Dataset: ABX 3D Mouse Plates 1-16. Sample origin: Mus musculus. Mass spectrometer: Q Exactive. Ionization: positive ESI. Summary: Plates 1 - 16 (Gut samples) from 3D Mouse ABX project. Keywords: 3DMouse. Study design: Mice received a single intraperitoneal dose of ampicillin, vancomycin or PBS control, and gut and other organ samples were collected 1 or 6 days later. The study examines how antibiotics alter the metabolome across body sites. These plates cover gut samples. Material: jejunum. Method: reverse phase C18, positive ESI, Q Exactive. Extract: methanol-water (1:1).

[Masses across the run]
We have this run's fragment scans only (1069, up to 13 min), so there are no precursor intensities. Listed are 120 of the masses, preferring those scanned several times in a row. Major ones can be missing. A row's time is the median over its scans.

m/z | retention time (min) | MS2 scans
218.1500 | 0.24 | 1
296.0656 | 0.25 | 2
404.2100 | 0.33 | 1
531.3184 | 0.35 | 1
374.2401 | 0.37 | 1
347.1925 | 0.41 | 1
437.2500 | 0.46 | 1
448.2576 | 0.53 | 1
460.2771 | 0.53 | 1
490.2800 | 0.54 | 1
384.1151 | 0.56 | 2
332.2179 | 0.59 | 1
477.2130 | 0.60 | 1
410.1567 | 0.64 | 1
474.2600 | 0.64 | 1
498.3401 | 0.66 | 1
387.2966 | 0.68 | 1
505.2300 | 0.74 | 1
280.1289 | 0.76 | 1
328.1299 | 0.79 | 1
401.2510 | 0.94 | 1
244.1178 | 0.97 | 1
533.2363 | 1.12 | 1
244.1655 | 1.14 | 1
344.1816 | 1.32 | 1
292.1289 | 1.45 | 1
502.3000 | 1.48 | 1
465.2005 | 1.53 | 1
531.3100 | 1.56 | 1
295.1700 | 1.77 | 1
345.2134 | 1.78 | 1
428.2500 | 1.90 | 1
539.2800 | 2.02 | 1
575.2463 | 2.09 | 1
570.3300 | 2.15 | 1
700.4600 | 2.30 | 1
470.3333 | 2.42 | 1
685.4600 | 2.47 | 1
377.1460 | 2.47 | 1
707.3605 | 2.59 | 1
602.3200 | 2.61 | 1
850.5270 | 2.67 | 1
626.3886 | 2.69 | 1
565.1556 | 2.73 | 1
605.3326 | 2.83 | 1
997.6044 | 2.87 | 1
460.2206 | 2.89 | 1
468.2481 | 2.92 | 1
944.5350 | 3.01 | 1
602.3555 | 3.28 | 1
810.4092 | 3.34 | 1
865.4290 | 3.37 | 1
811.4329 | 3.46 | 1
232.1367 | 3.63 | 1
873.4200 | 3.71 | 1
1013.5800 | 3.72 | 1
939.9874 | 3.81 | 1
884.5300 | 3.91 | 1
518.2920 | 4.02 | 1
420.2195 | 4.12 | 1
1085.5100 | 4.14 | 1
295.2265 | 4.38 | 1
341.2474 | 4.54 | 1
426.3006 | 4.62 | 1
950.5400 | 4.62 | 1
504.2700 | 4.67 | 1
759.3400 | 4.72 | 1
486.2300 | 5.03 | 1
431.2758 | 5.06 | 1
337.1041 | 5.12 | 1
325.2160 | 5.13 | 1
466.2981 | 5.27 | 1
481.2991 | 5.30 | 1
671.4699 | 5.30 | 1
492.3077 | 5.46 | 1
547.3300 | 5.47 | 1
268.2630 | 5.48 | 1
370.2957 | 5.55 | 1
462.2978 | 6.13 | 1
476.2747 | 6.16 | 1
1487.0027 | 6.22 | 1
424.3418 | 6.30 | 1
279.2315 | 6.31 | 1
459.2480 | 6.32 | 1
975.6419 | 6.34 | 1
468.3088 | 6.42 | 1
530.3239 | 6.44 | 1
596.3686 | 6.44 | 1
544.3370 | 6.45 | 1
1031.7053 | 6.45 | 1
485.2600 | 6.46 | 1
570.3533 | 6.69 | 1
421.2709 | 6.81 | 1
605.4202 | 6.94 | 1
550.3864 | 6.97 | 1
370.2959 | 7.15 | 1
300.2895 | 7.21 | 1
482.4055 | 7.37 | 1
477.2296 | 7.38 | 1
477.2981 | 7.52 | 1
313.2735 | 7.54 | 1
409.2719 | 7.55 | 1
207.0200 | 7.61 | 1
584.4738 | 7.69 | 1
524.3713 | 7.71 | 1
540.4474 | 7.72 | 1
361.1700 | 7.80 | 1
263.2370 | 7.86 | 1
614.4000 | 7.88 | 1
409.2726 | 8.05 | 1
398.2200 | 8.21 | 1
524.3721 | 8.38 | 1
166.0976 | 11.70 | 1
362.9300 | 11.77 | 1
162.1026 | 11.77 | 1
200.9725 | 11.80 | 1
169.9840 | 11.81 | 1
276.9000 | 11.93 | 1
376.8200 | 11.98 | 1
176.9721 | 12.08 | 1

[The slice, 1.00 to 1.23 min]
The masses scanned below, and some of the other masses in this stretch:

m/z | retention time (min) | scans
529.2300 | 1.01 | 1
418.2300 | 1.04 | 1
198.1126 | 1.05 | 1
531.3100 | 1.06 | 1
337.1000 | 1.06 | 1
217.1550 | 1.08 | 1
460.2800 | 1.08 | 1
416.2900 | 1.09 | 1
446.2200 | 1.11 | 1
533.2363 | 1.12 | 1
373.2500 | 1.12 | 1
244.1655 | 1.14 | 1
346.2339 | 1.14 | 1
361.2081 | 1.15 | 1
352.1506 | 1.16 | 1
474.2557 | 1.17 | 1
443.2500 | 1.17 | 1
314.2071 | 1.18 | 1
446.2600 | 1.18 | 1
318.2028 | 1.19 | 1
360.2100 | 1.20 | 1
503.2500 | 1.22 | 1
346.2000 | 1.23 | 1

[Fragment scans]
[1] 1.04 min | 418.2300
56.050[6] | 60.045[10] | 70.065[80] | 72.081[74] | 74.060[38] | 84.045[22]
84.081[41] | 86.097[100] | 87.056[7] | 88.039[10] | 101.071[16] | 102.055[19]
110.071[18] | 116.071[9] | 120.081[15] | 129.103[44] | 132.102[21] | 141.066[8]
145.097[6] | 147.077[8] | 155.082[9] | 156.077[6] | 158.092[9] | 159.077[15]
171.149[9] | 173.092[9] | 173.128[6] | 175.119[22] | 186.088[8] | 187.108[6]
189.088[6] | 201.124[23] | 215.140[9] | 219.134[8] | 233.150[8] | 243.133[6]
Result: Tentative composition C17H32N5O7+. This ion alone may not settle the call. Estimated probability 0.80.
Annotated peaks: 56.050 C3H6N+; 60.045 C2H6NO+; 70.065 C4H8N+; 72.081 C4H10N+; 74.060 C3H8NO+; 84.045 C4H6NO+; 84.081 C5H10N+; 86.097 C5H12N+; 87.056 C3H7N2O+; 88.039 C3H6NO2+; 101.071 C4H9N2O+; 102.055 C4H8NO2+; 110.071 C5H8N3+; 116.071 C5H10NO2+; 120.081 C8H10N+; 132.102 C6H14NO2+; 141.066 C6H9N2O2+; 145.097 C6H13N2O2+; 147.077 C5H11N2O3+; 155.082 C7H11N2O2+; 156.077 C6H10N3O2+; 158.092 C6H12N3O2+; 159.077 C6H11N2O3+; 171.149 C9H19N2O+; 173.092 C7H13N2O3+; 173.128 C8H17N2O2+; 175.119 C6H15N4O2+; 186.088 C7H12N3O3+; 187.108 C8H15N2O3+; 189.088 C7H13N2O4+; 201.124 C9H17N2O3+; 219.134 C9H19N2O4+; 233.150 C10H21N2O4+; 243.133 C11H19N2O4+

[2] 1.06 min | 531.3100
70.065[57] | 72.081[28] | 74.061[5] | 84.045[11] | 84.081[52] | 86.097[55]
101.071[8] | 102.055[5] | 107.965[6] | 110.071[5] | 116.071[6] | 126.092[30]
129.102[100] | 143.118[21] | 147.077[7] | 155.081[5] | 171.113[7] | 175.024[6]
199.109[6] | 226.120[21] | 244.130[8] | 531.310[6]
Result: Ranked ion formulas (unconfirmed): C26H47N2O7S+ 0.57. Assuming C26H47N2O7S+: fragments: 175.024 C6H7O6+, 171.113 C8H15N2O2+, 155.081 C7H11N2O2+, 147.077 C5H11N2O3+, 143.118 C7H15N2O+, 126.092 C7H12NO+, 116.071 C5H10NO2+, 102.055 C4H8NO2+, 101.071 C4H9N2O+, 86.097 C5H12N+, 84.081 C5H10N+, 84.045 C4H6NO+, 74.061 C3H8NO+, 72.081 C4H10N+, 70.065 C4H8N+.

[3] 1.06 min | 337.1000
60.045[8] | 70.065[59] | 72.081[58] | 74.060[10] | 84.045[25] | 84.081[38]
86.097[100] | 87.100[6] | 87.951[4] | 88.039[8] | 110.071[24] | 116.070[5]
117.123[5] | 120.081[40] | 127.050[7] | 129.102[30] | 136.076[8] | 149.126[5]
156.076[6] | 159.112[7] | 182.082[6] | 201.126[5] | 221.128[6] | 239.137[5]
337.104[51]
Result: Ranked ion formulas (unconfirmed): C13H18N2NaO7+ 0.08. Fragments with one fitting formula: 156.076 C6H10N3O2+, 136.076 C8H10NO+, 127.050 C5H7N2O2+, 120.081 C8H10N+, 116.070 C5H10NO2+, 110.071 C5H8N3+, 88.039 C3H6NO2+, 86.097 C5H12N+, 84.081 C5H10N+, 84.045 C4H6NO+, 74.060 C3H8NO+, 72.081 C4H10N+, 70.065 C4H8N+, 60.045 C2H6NO+.

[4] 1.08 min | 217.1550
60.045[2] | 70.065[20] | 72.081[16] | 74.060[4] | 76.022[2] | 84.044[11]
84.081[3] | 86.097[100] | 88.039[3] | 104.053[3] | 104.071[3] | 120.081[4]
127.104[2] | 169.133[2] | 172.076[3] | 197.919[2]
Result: C10H21N2O3+; most likely C10H20N2O3 as [M+H]+. No structure assigned. Estimated probability 0.96. Class: Carboxylic acids and derivatives.
Annotated peaks: 70.065 C4H8N+; 72.081 C4H10N+; 84.044 C4H6NO+; 86.097 C5H12N+; 120.081 C8H10N+

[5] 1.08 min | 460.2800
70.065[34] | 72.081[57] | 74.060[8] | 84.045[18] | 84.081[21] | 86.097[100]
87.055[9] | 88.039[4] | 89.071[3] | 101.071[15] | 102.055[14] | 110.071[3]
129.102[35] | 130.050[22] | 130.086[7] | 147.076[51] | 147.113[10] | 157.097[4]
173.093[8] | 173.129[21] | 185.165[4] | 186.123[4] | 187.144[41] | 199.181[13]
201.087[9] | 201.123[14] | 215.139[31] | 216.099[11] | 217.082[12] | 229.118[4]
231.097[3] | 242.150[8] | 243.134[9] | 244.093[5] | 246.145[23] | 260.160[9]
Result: Tentative composition C21H44NNaO6P+. The call may need more than this one scan.

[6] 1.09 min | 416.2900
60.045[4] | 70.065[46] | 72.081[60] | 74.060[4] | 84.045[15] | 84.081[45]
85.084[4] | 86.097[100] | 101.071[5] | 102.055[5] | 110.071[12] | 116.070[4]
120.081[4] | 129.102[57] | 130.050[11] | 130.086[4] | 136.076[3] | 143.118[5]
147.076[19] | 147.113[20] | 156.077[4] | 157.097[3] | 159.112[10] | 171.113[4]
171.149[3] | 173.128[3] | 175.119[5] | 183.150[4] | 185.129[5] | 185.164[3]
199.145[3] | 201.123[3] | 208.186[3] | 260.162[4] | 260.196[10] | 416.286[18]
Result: Ranked ion formulas (unconfirmed): C24H38N3O3+ 0.40. Fragments with one fitting formula: 147.113 C6H15N2O2+, 147.076 C5H11N2O3+, 130.050 C5H8NO3+, 110.071 C5H8N3+, 102.055 C4H8NO2+, 86.097 C5H12N+, 84.081 C5H10N+, 84.045 C4H6NO+, 72.081 C4H10N+, 70.065 C4H8N+.

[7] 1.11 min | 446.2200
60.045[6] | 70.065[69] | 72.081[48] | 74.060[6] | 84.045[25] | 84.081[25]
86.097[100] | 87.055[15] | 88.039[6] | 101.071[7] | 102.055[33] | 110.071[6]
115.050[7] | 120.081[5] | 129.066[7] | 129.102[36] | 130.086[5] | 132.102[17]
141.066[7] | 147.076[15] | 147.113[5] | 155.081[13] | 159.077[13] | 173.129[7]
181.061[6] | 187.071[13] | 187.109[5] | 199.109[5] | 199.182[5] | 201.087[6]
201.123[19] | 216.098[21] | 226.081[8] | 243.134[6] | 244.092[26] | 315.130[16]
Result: Fragments with one fitting formula: 173.129 C8H17N2O2+, 159.077 C6H11N2O3+, 147.113 C6H15N2O2+, 147.076 C5H11N2O3+, 141.066 C6H9N2O2+, 132.102 C6H14NO2+, 129.066 C5H9N2O2+, 120.081 C8H10N+, 115.050 C4H7N2O2+, 110.071 C5H8N3+, 102.055 C4H8NO2+, 101.071 C4H9N2O+, 88.039 C3H6NO2+, 87.055 C3H7N2O+, 86.097 C5H12N+, 84.081 C5H10N+, 84.045 C4H6NO+, 74.060 C3H8NO+, 72.081 C4H10N+, 70.065 C4H8N+, 60.045 C2H6NO+.

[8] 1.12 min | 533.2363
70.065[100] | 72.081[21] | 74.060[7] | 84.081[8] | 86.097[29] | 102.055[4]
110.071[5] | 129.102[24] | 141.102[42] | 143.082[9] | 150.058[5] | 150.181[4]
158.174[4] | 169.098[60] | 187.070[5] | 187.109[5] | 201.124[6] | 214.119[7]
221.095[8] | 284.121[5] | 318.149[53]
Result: C21H37N6O8S+; most likely C21H36N6O8S as [M+H]+. No structure assigned. Estimated probability 0.74.
Candidates for C21H36N6O8S [M+H]+, with the chance of each: CSCCC(NC(=O)C(C)NC(=O)C1CCCN1C(=O)C(NC(=O)C(N)CC(N)=O)C(C)O)C(=O)O (in silico) (11%); other (89%)
Annotated peaks: 70.065 C4H8N+; 72.081 C4H10N+; 74.060 C3H8NO+; 84.081 C5H10N+; 86.097 C5H12N+; 102.055 C4H8NO2+; 110.071 C5H8N3+; 141.102 C7H13N2O+; 143.082 C6H11N2O2+; 150.058 C5H12NO2S+; 169.098 C8H13N2O2+; 187.109 C8H15N2O3+; 201.124 C9H17N2O3+; 214.119 C9H16N3O3+; 221.095 C8H17N2O3S+; 318.149 C13H24N3O4S+

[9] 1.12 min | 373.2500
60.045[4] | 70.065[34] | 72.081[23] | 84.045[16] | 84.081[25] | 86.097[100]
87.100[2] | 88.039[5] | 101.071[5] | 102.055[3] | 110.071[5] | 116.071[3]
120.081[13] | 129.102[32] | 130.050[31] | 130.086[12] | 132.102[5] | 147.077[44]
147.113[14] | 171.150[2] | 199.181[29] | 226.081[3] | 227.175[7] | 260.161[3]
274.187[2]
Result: Ranked ion formulas (unconfirmed): C22H33N2O3+ 0.12. Fragments with one fitting formula: 147.113 C6H15N2O2+, 147.077 C5H11N2O3+, 132.102 C6H14NO2+, 130.086 C6H12NO2+, 130.050 C5H8NO3+, 120.081 C8H10N+, 101.071 C4H9N2O+, 86.097 C5H12N+, 84.081 C5H10N+, 84.045 C4H6NO+, 72.081 C4H10N+, 70.065 C4H8N+.

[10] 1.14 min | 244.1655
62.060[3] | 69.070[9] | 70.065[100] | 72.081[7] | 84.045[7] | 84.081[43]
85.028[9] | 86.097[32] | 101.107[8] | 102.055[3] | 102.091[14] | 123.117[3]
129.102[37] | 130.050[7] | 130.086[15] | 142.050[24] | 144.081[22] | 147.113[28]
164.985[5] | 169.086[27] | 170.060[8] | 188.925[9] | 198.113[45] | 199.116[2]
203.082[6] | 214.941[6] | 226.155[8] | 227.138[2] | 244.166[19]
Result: C11H22N3O3+; most likely C11H21N3O3 as [M+H]+. No structure assigned. Estimated probability 0.96. Class: Carboxylic acids and derivatives.
Candidates for C11H21N3O3 [M+H]+, with the chance of each: prolyllysine, NCCCCC(NC(=O)C1CCCN1)C(=O)O (39%); other (61%)
Annotated peaks: 69.070 C5H9+; 70.065 C4H8N+; 72.081 C4H10N+; 84.045 C4H6NO+; 84.081 C5H10N+; 85.028 C4H5O2+; 86.097 C5H12N+; 101.107 C5H13N2+; 102.091 C5H12NO+; 130.050 C5H8NO3+; 130.086 C6H12NO2+; 142.050 C6H8NO3+; 144.081 C10H10N+; 147.113 C6H15N2O2+ loss of C5H7NO; 169.086 C9H13O3+ loss of C2H9N3; 198.113 C10H16NO3+ loss of CH6N2; 226.155 C11H20N3O2+ loss of H2O; 244.166 C11H22N3O3+ precursor

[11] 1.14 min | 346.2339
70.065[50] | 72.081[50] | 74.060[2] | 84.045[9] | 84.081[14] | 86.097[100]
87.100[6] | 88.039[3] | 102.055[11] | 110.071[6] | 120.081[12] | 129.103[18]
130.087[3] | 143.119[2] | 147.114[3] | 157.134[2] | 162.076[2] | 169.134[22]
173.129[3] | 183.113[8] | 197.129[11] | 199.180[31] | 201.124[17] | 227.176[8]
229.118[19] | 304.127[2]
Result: [M+H]+ of C16H31N3O5; a weak lead is Leu-Thr-Ile, CCC(C)C(NC(=O)C(NC(=O)C(N)CC(C)C)C(C)O)C(=O)O or something close to it. Estimated probability 0.51. Class: Polypeptides.
Annotated peaks: 70.065 C4H8N+; 72.081 C4H10N+; 84.045 C4H6NO+; 84.081 C5H10N+; 86.097 C5H12N+; 102.055 C4H8NO2+; 110.071 C5H8N3+; 120.081 C8H10N+; 169.134 C9H17N2O+; 183.113 C9H15N2O2+; 197.129 C10H17N2O2+; 199.180 C11H23N2O+; 201.124 C9H17N2O3+; 227.176 C12H23N2O2+; 229.118 C10H17N2O4+

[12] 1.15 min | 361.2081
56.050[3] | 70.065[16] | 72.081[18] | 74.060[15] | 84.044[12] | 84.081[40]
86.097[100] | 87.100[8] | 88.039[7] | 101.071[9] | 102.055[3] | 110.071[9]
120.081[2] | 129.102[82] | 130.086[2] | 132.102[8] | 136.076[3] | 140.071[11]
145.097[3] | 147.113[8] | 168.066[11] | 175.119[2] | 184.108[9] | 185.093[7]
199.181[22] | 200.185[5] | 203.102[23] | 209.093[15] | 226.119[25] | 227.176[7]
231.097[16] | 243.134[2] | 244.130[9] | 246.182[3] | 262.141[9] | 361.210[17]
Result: Tentative composition C15H29N4O6+. Estimated probability 0.56.
Annotated peaks: 70.065 C4H8N+; 72.081 C4H10N+; 74.060 C3H8NO+; 84.044 C4H6NO+; 84.081 C5H10N+; 86.097 C5H12N+; 88.039 C3H6NO2+; 101.071 C4H9N2O+; 110.071 C5H8N3+; 132.102 C6H14NO2+; 140.071 C7H10NO2+; 147.113 C6H15N2O2+; 168.066 C8H10NO3+; 184.108 C8H14N3O2+; 185.093 C8H13N2O3+; 199.181 C11H23N2O+; 203.102 C8H15N2O4+; 226.119 C10H16N3O3+; 227.176 C12H23N2O2+; 231.097 C9H15N2O5+; 244.130 C10H18N3O4+; 262.141 C10H20N3O5+ loss of C5H9NO; 361.210 C15H29N4O6+ precursor

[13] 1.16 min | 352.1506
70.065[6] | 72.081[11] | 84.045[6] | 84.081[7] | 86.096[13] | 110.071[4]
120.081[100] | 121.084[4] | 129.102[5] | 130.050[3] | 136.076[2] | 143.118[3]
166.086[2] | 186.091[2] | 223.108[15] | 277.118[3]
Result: C16H22N3O6+; most likely C16H21N3O6 as [M+H]+. No structure assigned. Estimated probability 1.00. Class: Carboxylic acids and derivatives.
Candidates for C16H21N3O6 [M+H]+, with the chance of each: NC(CCC(=O)NC(Cc1ccccc1)C(=O)NCC(=O)O)C(=O)O (in silico) (20%); Glu-Phe-Gly, NC(CCC(=O)O)C(=O)NC(Cc1ccccc1)C(=O)NCC(=O)O (4%); Gly-Phe-Glu, NCC(=O)NC(Cc1ccccc1)C(=O)NC(CCC(=O)O)C(=O)O (3%); other (73%)
Annotated peaks: 70.065 C4H8N+; 72.081 C4H10N+; 84.045 C4H6NO+; 84.081 C5H10N+; 86.096 C5H12N+; 110.071 C5H8N3+; 120.081 C8H10N+; 223.108 C11H15N2O3+

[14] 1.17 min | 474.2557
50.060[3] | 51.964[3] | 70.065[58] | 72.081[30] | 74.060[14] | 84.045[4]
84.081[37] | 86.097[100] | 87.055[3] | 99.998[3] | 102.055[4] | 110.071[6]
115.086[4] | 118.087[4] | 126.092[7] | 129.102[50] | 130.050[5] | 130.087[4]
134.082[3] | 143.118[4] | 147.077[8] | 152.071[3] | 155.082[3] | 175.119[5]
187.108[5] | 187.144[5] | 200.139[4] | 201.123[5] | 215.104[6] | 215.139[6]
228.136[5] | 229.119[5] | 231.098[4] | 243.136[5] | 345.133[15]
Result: C20H36N5O8+; most likely C20H35N5O8 as [M+H]+. No structure assigned. Estimated probability 0.75.
Annotated peaks: 70.065 C4H8N+; 72.081 C4H10N+; 74.060 C3H8NO+; 84.045 C4H6NO+; 84.081 C5H10N+; 86.097 C5H12N+; 102.055 C4H8NO2+; 110.071 C5H8N3+; 126.092 C7H12NO+; 130.050 C5H8NO3+; 147.077 C5H11N2O3+; 175.119 C6H15N4O2+; 187.108 C8H15N2O3+; 187.144 C9H19N2O2+; 201.123 C9H17N2O3+; 215.139 C10H19N2O3+; 229.119 C10H17N2O4+; 231.098 C9H15N2O5+; 345.133 C17H19N3O5+•

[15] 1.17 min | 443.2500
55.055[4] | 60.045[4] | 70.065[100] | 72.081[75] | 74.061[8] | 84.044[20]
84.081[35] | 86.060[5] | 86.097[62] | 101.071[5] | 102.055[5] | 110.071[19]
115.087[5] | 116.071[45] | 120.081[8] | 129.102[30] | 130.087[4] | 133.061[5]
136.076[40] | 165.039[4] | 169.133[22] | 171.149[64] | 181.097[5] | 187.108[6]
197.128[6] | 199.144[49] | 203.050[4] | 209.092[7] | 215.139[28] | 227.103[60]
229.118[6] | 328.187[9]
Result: C20H35N4O7+; most likely C20H34N4O7 as [M+H]+. No structure assigned. Estimated probability 0.99. Class: Carboxylic acids and derivatives.
Candidates for C20H34N4O7 [M+H]+, with the chance of each: CC(C)C(N)C(=O)NC(C(=O)NC(CCC(=O)O)C(=O)N1CCCC1C(=O)O)C(C)C (in silico) (18%); other (82%)
Annotated peaks: 55.055 C4H7+; 60.045 C2H6NO+; 70.065 C4H8N+; 72.081 C4H10N+; 74.061 C3H8NO+; 84.044 C4H6NO+; 84.081 C5H10N+; 86.060 C4H8NO+; 86.097 C5H12N+; 101.071 C4H9N2O+; 102.055 C4H8NO2+; 110.071 C5H8N3+; 115.087 C5H11N2O+; 116.071 C5H10NO2+; 120.081 C8H10N+; 130.087 C6H12NO2+; 133.061 C4H9N2O3+; 136.076 C8H10NO+; 165.039 C5H9O6+; 169.133 C9H17N2O+; 171.149 C9H19N2O+; 181.097 C9H13N2O2+; 187.108 C8H15N2O3+; 197.128 C10H17N2O2+; 199.144 C10H19N2O2+; 209.092 C10H13N2O3+; 215.139 C10H19N2O3+; 227.103 C10H15N2O4+; 229.118 C10H17N2O4+; 328.187 C15H26N3O5+

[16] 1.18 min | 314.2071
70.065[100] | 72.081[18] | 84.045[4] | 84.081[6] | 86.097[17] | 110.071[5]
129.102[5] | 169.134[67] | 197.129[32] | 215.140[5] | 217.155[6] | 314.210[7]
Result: [M+H]+ of C15H27N3O4; a weak lead is Pro-Val-Val, CC(C)C(NC(=O)C(NC(=O)C1CCCN1)C(C)C)C(=O)O or something close to it. Estimated probability 0.62.
Annotated peaks: 70.065 C4H8N+; 72.081 C4H10N+; 84.045 C4H6NO+; 84.081 C5H10N+; 86.097 C5H12N+; 110.071 C5H8N3+; 169.134 C9H17N2O+; 197.129 C10H17N2O2+; 215.140 C10H19N2O3+ loss of C5H9NO; 217.155 C10H21N2O3+ loss of C5H7NO; 314.210 C15H28N3O4+ precursor

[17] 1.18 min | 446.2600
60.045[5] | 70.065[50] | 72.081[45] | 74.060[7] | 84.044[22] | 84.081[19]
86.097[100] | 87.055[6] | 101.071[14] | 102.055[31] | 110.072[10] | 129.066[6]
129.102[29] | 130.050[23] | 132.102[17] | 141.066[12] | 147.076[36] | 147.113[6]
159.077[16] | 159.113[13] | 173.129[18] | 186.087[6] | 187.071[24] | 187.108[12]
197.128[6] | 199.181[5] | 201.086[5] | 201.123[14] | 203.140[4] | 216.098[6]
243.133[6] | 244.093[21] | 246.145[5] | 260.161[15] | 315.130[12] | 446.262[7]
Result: C19H36N5O7+; most likely C19H35N5O7 as [M+H]+. No structure assigned. This scan alone may not settle the call. Estimated probability 0.91.
Candidates for C19H35N5O7 [M+H]+, with the chance of each: CC(C)CC(NC(=O)C(CO)NC(=O)C(CCC(N)=O)NC(=O)C(N)C(C)C)C(=O)O (in silico) (9%); CCC(C)C(NC(=O)C(CO)NC(=O)C(CCC(N)=O)NC(=O)C(N)C(C)C)C(=O)O (in silico) (5%); other (86%)
Annotated peaks: 60.045 C2H6NO+; 70.065 C4H8N+; 72.081 C4H10N+; 74.060 C3H8NO+; 84.044 C4H6NO+; 84.081 C5H10N+; 86.097 C5H12N+; 87.055 C3H7N2O+; 101.071 C4H9N2O+; 102.055 C4H8NO2+; 110.072 C5H8N3+; 129.066 C5H9N2O2+; 130.050 C5H8NO3+; 132.102 C6H14NO2+; 141.066 C6H9N2O2+; 147.076 C5H11N2O3+; 147.113 C6H15N2O2+; 159.077 C6H11N2O3+; 159.113 C7H15N2O2+; 173.129 C8H17N2O2+; 186.087 C7H12N3O3+; 187.071 C7H11N2O4+; 187.108 C8H15N2O3+; 199.181 C11H23N2O+; 201.086 C8H13N2O4+; 201.123 C9H17N2O3+; 216.098 C8H14N3O4+; 243.133 C11H19N2O4+; 244.093 C9H14N3O5+; 246.145 C10H20N3O4+; 260.161 C11H22N3O4+; 315.130 C12H19N4O6+; 446.262 C19H36N5O7+ precursor

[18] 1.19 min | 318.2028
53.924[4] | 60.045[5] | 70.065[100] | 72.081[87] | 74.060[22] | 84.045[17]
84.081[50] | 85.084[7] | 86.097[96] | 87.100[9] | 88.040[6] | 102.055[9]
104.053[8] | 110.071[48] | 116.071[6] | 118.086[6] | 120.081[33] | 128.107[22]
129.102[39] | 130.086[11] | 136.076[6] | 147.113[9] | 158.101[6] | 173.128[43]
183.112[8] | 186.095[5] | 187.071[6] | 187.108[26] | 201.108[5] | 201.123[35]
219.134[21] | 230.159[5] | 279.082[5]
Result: C14H28N3O5+; most likely C14H27N3O5 as [M+H]+. No structure assigned. Estimated probability 0.98.
Annotated peaks: 60.045 C2H6NO+; 70.065 C4H8N+; 72.081 C4H10N+; 74.060 C3H8NO+; 84.045 C4H6NO+; 84.081 C5H10N+; 86.097 C5H12N+; 88.040 C3H6NO2+; 102.055 C4H8NO2+; 110.071 C5H8N3+; 116.071 C5H10NO2+; 118.086 C5H12NO2+; 120.081 C8H10N+; 128.107 C7H14NO+; 130.086 C6H12NO2+; 136.076 C8H10NO+; 147.113 C6H15N2O2+; 173.128 C8H17N2O2+; 183.112 C9H15N2O2+; 187.071 C7H11N2O4+; 187.108 C8H15N2O3+; 201.123 C9H17N2O3+; 219.134 C9H19N2O4+ loss of C5H9NO

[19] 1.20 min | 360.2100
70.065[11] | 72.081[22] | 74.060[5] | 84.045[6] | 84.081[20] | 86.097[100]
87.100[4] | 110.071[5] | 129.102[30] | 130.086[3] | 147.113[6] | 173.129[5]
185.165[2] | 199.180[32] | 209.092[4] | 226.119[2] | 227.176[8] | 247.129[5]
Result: Ranked ion formulas (unconfirmed): C20H30N3OS+ 0.24. Fragments with one fitting formula: 147.113 C6H15N2O2+, 110.071 C5H8N3+, 86.097 C5H12N+, 84.081 C5H10N+, 84.045 C4H6NO+, 74.060 C3H8NO+, 72.081 C4H10N+, 70.065 C4H8N+.

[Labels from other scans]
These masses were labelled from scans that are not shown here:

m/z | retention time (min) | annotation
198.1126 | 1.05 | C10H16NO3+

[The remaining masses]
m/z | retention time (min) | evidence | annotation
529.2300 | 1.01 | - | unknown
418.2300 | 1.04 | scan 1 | tentatively C17H32N5O7+
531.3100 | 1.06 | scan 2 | unknown
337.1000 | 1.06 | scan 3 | unknown
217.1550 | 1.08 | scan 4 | probably C10H20N2O3 [M+H]+
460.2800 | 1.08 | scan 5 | tentatively C21H44NNaO6P+
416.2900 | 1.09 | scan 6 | unknown
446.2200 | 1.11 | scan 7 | unknown
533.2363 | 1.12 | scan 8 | probably C21H36N6O8S [M+H]+
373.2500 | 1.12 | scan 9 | unknown
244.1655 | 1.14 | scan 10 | probably C11H21N3O3 [M+H]+
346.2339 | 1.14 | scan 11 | tentatively Leu-Thr-Ile or an isomer, C16H31N3O5 [M+H]+
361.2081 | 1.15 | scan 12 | tentatively C15H29N4O6+
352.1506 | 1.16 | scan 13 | probably C16H21N3O6 [M+H]+
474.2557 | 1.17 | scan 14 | probably C20H35N5O8 [M+H]+
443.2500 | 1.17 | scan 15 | probably C20H34N4O7 [M+H]+
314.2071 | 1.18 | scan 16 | tentatively Pro-Val-Val or an isomer, C15H27N3O4 [M+H]+
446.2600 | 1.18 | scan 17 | probably C19H35N5O7 [M+H]+
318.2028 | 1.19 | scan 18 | probably C14H27N3O5 [M+H]+
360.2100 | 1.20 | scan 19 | unknown
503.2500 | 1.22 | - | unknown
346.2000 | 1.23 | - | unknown